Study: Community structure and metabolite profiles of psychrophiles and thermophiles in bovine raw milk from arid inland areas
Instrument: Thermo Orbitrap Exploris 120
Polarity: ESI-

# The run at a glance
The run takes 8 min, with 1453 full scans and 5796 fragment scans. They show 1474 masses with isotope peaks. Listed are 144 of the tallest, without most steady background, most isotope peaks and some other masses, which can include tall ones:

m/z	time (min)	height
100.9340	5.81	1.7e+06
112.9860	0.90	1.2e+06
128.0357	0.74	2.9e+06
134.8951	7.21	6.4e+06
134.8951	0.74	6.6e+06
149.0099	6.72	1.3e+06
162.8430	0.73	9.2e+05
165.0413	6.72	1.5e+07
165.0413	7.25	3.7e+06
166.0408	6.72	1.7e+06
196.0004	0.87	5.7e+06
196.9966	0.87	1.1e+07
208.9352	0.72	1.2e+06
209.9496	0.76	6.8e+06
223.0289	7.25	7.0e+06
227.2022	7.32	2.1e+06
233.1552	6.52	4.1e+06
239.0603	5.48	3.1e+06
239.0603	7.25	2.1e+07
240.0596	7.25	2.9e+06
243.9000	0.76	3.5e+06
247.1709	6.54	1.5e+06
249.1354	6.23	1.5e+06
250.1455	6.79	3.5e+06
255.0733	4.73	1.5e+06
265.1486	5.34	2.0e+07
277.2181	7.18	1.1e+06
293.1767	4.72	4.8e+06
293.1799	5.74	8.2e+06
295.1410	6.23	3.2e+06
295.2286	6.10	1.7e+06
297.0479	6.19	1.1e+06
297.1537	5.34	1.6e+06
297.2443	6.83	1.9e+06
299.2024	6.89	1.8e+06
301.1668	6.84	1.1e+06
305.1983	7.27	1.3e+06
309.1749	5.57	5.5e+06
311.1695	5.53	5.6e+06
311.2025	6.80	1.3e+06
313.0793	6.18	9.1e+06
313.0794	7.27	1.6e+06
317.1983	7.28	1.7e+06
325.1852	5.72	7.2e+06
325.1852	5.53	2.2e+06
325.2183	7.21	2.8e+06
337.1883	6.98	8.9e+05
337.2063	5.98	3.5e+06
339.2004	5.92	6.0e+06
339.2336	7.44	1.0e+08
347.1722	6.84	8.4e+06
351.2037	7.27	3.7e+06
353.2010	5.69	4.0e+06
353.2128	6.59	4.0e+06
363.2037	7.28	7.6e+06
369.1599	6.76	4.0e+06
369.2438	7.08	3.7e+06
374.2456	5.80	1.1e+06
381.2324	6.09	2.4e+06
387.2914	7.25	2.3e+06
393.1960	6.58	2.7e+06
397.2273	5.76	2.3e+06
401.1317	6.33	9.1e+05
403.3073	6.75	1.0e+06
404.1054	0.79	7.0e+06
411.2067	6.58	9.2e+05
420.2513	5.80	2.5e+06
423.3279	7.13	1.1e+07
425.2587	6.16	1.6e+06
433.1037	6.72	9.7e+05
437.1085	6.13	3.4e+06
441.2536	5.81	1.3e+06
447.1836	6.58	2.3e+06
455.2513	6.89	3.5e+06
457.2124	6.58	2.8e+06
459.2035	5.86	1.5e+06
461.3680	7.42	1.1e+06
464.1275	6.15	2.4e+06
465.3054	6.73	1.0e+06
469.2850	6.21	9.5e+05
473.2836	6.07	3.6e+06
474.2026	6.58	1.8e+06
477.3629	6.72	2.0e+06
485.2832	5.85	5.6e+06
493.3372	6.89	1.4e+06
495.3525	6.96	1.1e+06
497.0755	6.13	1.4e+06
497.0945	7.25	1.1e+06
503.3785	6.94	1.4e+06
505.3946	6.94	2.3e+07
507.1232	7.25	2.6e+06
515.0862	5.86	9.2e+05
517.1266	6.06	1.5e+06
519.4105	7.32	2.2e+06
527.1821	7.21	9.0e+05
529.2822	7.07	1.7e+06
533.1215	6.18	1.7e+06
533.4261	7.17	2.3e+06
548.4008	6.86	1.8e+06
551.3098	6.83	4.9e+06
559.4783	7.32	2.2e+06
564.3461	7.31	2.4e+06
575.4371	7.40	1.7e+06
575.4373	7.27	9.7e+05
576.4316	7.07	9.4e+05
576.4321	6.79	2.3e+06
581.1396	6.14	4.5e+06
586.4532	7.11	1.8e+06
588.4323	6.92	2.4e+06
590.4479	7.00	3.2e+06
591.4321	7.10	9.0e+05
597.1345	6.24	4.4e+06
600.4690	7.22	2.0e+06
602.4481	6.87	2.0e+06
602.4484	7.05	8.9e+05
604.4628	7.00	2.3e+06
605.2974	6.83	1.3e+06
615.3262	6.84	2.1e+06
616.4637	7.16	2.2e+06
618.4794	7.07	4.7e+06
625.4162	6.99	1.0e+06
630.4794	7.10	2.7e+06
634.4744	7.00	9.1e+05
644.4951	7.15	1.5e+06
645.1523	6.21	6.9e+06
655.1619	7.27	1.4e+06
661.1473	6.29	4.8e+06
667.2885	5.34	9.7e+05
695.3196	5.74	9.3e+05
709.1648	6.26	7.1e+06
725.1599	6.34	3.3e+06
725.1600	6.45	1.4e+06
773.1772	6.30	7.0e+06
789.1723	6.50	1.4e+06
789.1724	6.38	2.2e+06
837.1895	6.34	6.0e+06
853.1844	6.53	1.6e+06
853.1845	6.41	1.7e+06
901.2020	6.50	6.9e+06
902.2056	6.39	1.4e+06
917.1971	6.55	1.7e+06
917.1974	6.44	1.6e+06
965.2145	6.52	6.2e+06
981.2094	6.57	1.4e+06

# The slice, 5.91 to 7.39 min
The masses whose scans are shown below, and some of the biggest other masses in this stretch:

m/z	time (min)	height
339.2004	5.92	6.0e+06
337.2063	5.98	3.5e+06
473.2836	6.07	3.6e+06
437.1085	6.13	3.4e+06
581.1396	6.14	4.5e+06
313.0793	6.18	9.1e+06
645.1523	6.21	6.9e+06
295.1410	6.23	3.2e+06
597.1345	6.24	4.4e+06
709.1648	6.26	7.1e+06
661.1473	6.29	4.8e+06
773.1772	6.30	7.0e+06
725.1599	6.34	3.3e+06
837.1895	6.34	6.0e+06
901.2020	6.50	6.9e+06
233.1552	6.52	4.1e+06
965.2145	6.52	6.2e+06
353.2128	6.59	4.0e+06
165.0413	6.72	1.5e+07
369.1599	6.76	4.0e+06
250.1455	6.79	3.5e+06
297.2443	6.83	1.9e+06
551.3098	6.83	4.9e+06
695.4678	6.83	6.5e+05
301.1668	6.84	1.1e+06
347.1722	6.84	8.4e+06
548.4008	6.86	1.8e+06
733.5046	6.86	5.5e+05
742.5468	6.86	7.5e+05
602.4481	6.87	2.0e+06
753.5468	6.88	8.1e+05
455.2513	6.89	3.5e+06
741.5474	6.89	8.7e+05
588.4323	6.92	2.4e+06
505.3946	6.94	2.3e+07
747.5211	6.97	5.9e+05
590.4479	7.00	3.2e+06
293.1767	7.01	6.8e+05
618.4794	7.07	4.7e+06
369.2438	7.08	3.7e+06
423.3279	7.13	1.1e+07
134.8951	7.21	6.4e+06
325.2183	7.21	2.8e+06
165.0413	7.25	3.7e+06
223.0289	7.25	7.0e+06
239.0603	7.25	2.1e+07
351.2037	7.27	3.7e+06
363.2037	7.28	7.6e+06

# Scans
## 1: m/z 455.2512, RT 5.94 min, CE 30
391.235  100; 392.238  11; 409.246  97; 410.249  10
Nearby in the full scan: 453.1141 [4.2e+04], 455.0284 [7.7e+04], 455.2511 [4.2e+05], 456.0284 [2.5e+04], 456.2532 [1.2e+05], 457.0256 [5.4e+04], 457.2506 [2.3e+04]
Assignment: Mass differences fit CH2O2 to 409.246, CH2O2 + H2O to 391.235. No formula scored well. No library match.

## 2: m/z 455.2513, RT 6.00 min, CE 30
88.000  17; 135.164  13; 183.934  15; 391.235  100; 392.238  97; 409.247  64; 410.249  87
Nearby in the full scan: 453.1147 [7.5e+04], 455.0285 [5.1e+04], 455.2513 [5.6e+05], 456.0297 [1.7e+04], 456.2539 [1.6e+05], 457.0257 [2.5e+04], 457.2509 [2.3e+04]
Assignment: Mass differences fit CH2O2 to 409.247, CH2O2 + H2O to 391.235. No formula scored well. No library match.

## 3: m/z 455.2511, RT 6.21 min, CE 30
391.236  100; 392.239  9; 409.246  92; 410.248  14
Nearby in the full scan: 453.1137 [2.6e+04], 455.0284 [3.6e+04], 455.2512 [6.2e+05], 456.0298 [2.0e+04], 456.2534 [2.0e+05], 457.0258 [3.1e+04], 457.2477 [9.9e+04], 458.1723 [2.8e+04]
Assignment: Mass differences fit CH2O2 to 409.246, CH2O2 + H2O to 391.236. No formula scored well. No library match.

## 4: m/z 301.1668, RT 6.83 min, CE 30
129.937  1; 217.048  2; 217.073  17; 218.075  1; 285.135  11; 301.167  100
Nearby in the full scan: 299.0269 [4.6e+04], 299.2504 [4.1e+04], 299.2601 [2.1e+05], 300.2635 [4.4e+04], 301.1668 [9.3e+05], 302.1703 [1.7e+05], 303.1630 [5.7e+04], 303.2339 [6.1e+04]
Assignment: Best ion formula, uncertain: C15H25O6-. This ion alone may not settle the call. Estimated probability 0.86.
Assigned peaks: 301.167 precursor; 285.135 C14H21O6- (CH4 lost); 217.073 C9H13O6- (C6H12 lost)

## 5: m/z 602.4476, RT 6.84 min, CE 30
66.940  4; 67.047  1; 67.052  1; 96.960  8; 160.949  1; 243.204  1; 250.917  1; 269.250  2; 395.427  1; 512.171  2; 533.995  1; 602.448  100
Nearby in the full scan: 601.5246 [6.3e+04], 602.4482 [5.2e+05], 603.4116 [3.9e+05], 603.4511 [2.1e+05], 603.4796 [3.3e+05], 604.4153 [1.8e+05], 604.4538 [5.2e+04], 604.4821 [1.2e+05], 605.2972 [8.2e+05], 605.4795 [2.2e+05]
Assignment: Best ion formula, uncertain: C33H64NO6S-. Estimated probability 0.68.
Candidates for C33H65NO6S [M-H]-, with the chance of each: CCCCCCCCCCCC=CC(O)C(CS(=O)(=O)O)NC(=O)C(O)CCCCCCCCCCCCCCC (12%); CCCCCCCCCCCCCCCCC=CC(O)C(CS(=O)(=O)O)NC(=O)C(O)CCCCCCCCCC (3%); CCCCCCCCCCC=CC(O)C(CS(=O)(=O)O)NC(=O)C(O)CCCCCCCCCCCCCCCC (3%); none of these (82%)
Assigned peaks: 602.448 precursor; 395.427 C27H55O-; 269.250 C17H33O2-; 96.960 HO4S-

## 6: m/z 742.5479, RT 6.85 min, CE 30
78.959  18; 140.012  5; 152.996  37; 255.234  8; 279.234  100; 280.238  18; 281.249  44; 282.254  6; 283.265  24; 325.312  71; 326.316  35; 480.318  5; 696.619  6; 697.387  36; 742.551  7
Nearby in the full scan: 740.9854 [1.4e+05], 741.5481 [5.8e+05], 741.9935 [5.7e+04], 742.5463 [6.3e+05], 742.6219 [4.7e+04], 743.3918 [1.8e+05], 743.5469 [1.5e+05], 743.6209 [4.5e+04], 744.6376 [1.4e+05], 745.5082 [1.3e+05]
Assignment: Likely the lipid PA 39:2 (C42H79O8P, [M-H]-). What was isolated is the M+1 isotope of that ion. Estimated probability 0.88.

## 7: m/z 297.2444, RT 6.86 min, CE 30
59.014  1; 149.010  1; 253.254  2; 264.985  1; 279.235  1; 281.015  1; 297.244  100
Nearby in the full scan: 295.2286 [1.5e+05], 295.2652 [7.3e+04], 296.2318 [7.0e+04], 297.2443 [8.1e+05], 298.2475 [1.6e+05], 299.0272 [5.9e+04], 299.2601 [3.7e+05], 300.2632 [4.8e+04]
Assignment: Likely formula C18H34O3 ([M-H]-, ion C18H33O3-). Estimated probability 0.98. Likely class: Fatty Acyls.
Candidates for C18H34O3 [M-H]-, with the chance of each: 12-Oxooctadecanoic acid, CCCCCCC(=O)CCCCCCCCCCC(=O)O (17%); 18-oxooctadecanoic acid, O=CCCCCCCCCCCCCCCCCC(=O)O (10%); 17-Oxo-octadecanoic acid, CC(=O)CCCCCCCCCCCCCCCC(=O)O (8%); 10-Oxooctadecanoic acid, CCCCCCCCC(=O)CCCCCCCCC(=O)O (7%); 13-oxo-octadecanoic acid, CCCCCC(=O)CCCCCCCCCCCC(=O)O (4%); none of these (54%)
Assigned peaks: 297.244 precursor; 279.235 C18H31O2- (H2O lost); 253.254 C17H33O- (CO2 lost); 59.014 C2H3O2-

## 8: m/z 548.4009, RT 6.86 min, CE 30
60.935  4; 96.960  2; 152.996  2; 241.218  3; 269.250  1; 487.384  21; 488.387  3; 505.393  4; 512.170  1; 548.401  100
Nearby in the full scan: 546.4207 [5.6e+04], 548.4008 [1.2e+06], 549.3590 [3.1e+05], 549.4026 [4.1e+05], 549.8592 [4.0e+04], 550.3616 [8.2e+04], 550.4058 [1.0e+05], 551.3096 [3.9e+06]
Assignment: Mass differences fit HNCO to 505.393. Formula candidates: C29H58NO6S- 0.42. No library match.

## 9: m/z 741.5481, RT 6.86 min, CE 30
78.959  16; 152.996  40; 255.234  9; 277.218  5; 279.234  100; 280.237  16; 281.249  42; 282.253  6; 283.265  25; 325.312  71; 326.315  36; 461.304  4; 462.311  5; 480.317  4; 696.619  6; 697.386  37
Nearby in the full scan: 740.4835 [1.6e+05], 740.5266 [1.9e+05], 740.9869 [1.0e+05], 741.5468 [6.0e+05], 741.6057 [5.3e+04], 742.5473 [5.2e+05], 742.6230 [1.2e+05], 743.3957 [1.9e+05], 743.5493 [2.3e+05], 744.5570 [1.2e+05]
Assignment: Lipid: PA 18:2_21:0 (C42H79O8P, [M-H]-). Chain lengths come from the fragments; sn-positions and double-bond positions are open.
Assigned peaks: 461.304 C24H46O6P-; 325.312 C21H41O2-; 283.265 C18H35O2-; 281.249 C18H33O2-; 279.234 C18H31O2-; 277.218 C18H29O2-; 255.234 C16H31O2-; 152.996 C3H6O5P-; 78.959 O3P-

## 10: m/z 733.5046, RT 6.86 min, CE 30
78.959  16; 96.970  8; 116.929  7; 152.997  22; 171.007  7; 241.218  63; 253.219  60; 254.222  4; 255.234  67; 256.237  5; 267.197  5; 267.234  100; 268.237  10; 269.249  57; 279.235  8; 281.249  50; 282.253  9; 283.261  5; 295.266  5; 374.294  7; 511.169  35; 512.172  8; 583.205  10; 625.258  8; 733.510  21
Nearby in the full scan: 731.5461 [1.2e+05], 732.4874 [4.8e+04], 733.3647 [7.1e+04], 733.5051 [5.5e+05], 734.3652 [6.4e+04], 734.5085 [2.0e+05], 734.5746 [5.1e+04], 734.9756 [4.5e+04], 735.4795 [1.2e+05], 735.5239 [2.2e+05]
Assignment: PG 33:1, C39H75O10P, [M-H]-; phosphatidylglycerol (or its isomer BMP) by its class-specific fragments. Only the total of carbons and double bonds is known.
Assigned peaks: 733.510 precursor; 295.266 C19H35O2-; 281.249 C18H33O2-; 279.235 C18H31O2-; 269.249 C17H33O2-; 267.234 C17H31O2-; 267.197 C16H27O3-; 255.234 C16H31O2-; 253.219 C16H29O2-; 241.218 C15H29O2-; 171.007 C3H8O6P-; 152.997 C3H6O5P-; 96.970 H2O4P-; 78.959 O3P-

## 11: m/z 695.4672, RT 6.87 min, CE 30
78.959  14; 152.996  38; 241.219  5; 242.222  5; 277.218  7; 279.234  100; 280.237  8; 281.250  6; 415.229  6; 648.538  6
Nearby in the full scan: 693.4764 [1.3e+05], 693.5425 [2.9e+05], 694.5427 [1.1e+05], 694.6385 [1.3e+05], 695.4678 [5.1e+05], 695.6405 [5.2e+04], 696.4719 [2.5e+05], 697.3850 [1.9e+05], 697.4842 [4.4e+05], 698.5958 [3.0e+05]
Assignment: Fragments are those of a phosphatidic acid. Mass fits PA 18:2_18:2, C39H69O8P, as [M-H]-.
Assigned peaks: 281.250 C18H33O2-; 279.234 C18H31O2-; 277.218 C18H29O2-; 241.219 C15H29O2-; 152.996 C3H6O5P-; 78.959 O3P-

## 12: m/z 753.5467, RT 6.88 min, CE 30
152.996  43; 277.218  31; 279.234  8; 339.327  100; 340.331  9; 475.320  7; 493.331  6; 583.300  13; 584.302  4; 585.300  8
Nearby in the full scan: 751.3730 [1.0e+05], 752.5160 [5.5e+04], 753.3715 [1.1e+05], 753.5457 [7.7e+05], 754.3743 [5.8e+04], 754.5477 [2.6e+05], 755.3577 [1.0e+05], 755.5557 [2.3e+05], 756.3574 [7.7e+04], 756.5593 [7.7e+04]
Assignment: The fragments point to phosphatidic acid: PA 18:3_22:0, C43H79O8P, [M-H]-.
Assigned peaks: 493.331 C25H50O7P-; 475.320 C25H48O6P-; 339.327 C22H43O2-; 279.234 C18H31O2-; 277.218 C18H29O2-; 152.996 C3H6O5P-

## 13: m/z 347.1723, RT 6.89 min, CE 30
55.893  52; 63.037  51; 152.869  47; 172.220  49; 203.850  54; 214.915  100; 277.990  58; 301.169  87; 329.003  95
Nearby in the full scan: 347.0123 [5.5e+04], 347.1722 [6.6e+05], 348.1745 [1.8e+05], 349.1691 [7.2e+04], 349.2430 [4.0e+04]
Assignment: Best ion formula, uncertain: C16H27O8-. A better scan would help confirm this. Some main peaks are unassigned, so the spectrum may be mixed.

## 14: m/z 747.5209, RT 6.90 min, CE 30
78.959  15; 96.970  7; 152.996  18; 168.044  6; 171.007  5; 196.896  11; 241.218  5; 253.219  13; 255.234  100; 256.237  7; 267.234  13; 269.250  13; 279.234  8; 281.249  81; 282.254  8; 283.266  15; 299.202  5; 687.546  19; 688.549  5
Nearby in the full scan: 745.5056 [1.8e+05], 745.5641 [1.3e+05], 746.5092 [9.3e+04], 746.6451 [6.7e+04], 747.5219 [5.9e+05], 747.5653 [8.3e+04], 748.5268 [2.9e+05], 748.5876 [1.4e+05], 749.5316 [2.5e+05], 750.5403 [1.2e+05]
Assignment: [M-H]- of PG 16:0_18:1, C40H77O10P (rule-based lipid annotation).
Assigned peaks: 299.202 C20H27O2-; 283.266 C18H35O2-; 281.249 C18H33O2-; 279.234 C18H31O2-; 269.250 C17H33O2-; 267.234 C17H31O2-; 255.234 C16H31O2-; 253.219 C16H29O2-; 241.218 C15H29O2-; 171.007 C3H8O6P-; 152.996 C3H6O5P-; 96.970 H2O4P-; 78.959 O3P-

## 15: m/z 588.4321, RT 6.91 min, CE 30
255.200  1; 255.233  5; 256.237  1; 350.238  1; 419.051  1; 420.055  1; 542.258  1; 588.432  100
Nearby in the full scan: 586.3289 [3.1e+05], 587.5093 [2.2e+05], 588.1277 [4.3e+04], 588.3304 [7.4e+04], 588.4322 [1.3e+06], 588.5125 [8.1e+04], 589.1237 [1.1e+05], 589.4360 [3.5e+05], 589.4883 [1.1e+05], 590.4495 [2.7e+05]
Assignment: Likely formula C32H63NO6S ([M-H]-, ion C32H62NO6S-). Estimated probability 0.93. Likely class: Fatty Acyls.
Assigned peaks: 588.432 precursor; 350.238 C17H36NO4S-; 255.233 C16H31O2-; 255.200 C18H25N-•

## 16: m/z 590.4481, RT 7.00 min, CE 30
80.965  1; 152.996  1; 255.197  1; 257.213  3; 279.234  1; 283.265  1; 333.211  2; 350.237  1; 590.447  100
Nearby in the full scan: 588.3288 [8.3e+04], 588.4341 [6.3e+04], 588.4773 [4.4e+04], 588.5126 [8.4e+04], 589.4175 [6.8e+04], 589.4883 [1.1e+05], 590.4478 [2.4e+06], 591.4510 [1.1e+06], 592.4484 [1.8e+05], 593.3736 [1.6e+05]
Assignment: Ion formula C32H64NO6S-; adduct and structure open. Estimated probability 0.97.
Assigned peaks: 590.447 precursor; 350.237 C17H36NO4S-; 333.211 C17H33O4S-; 283.265 C18H35O2-; 279.234 C18H31O2-; 257.213 C15H29O3-; 255.197 C15H27O3-; 80.965 HO3S-

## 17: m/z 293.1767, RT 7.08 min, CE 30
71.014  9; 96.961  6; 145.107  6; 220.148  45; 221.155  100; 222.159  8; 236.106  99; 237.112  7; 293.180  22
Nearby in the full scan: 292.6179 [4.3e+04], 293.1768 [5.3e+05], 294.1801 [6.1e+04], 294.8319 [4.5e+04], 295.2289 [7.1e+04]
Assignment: Ion formula C17H25O4-; adduct and structure open. Estimated probability 1.00.
Assigned peaks: 236.106 C13H16O4-•; 221.155 C14H21O2- (C3H4O2 lost); 220.148 C14H20O2-•; 71.014 C3H3O2-

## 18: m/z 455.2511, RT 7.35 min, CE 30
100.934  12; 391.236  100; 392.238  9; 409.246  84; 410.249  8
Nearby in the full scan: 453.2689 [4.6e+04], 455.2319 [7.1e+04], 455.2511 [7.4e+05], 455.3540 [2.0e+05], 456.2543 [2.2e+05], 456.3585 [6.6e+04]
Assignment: Mass differences fit CH2O2 to 409.246, CH2O2 + H2O to 391.236. No formula scored well. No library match.

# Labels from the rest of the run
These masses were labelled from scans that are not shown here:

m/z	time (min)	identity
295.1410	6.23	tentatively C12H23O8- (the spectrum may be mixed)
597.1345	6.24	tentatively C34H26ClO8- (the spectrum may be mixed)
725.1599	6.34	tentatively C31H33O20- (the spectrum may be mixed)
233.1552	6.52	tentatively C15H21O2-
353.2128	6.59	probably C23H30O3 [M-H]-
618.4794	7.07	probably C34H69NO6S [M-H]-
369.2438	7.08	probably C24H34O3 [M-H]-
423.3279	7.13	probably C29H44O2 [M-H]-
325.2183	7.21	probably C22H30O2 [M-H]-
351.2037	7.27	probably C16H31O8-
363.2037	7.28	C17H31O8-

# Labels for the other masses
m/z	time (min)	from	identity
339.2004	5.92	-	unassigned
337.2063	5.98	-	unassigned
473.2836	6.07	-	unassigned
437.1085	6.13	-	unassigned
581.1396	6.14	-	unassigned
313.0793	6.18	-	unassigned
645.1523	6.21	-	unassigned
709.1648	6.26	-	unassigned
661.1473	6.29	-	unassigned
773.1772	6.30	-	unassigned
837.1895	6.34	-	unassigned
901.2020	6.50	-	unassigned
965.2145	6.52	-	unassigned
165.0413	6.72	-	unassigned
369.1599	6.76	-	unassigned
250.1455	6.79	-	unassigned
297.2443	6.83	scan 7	probably C18H34O3 [M-H]-
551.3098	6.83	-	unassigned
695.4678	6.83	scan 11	PA 18:2_18:2, C39H69O8P [M-H]-
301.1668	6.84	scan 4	tentatively C15H25O6-
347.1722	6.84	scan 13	tentatively C16H27O8- (the spectrum may be mixed)
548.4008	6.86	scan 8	unassigned
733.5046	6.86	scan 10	PG 33:1 or its isomer BMP, C39H75O10P [M-H]-
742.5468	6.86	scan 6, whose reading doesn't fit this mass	unassigned
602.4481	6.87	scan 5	tentatively C33H64NO6S-
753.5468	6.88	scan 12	PA 18:3_22:0, C43H79O8P [M-H]-
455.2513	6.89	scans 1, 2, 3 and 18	unassigned
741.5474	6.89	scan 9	PA 18:2_21:0, C42H79O8P [M-H]-
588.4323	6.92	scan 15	probably C32H63NO6S [M-H]-
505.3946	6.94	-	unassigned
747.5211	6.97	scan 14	PG 16:0_18:1 or its isomer BMP, C40H77O10P [M-H]-
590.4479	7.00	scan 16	C32H64NO6S-
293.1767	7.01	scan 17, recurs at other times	C17H25O4- (perhaps background, or a peak's tail)
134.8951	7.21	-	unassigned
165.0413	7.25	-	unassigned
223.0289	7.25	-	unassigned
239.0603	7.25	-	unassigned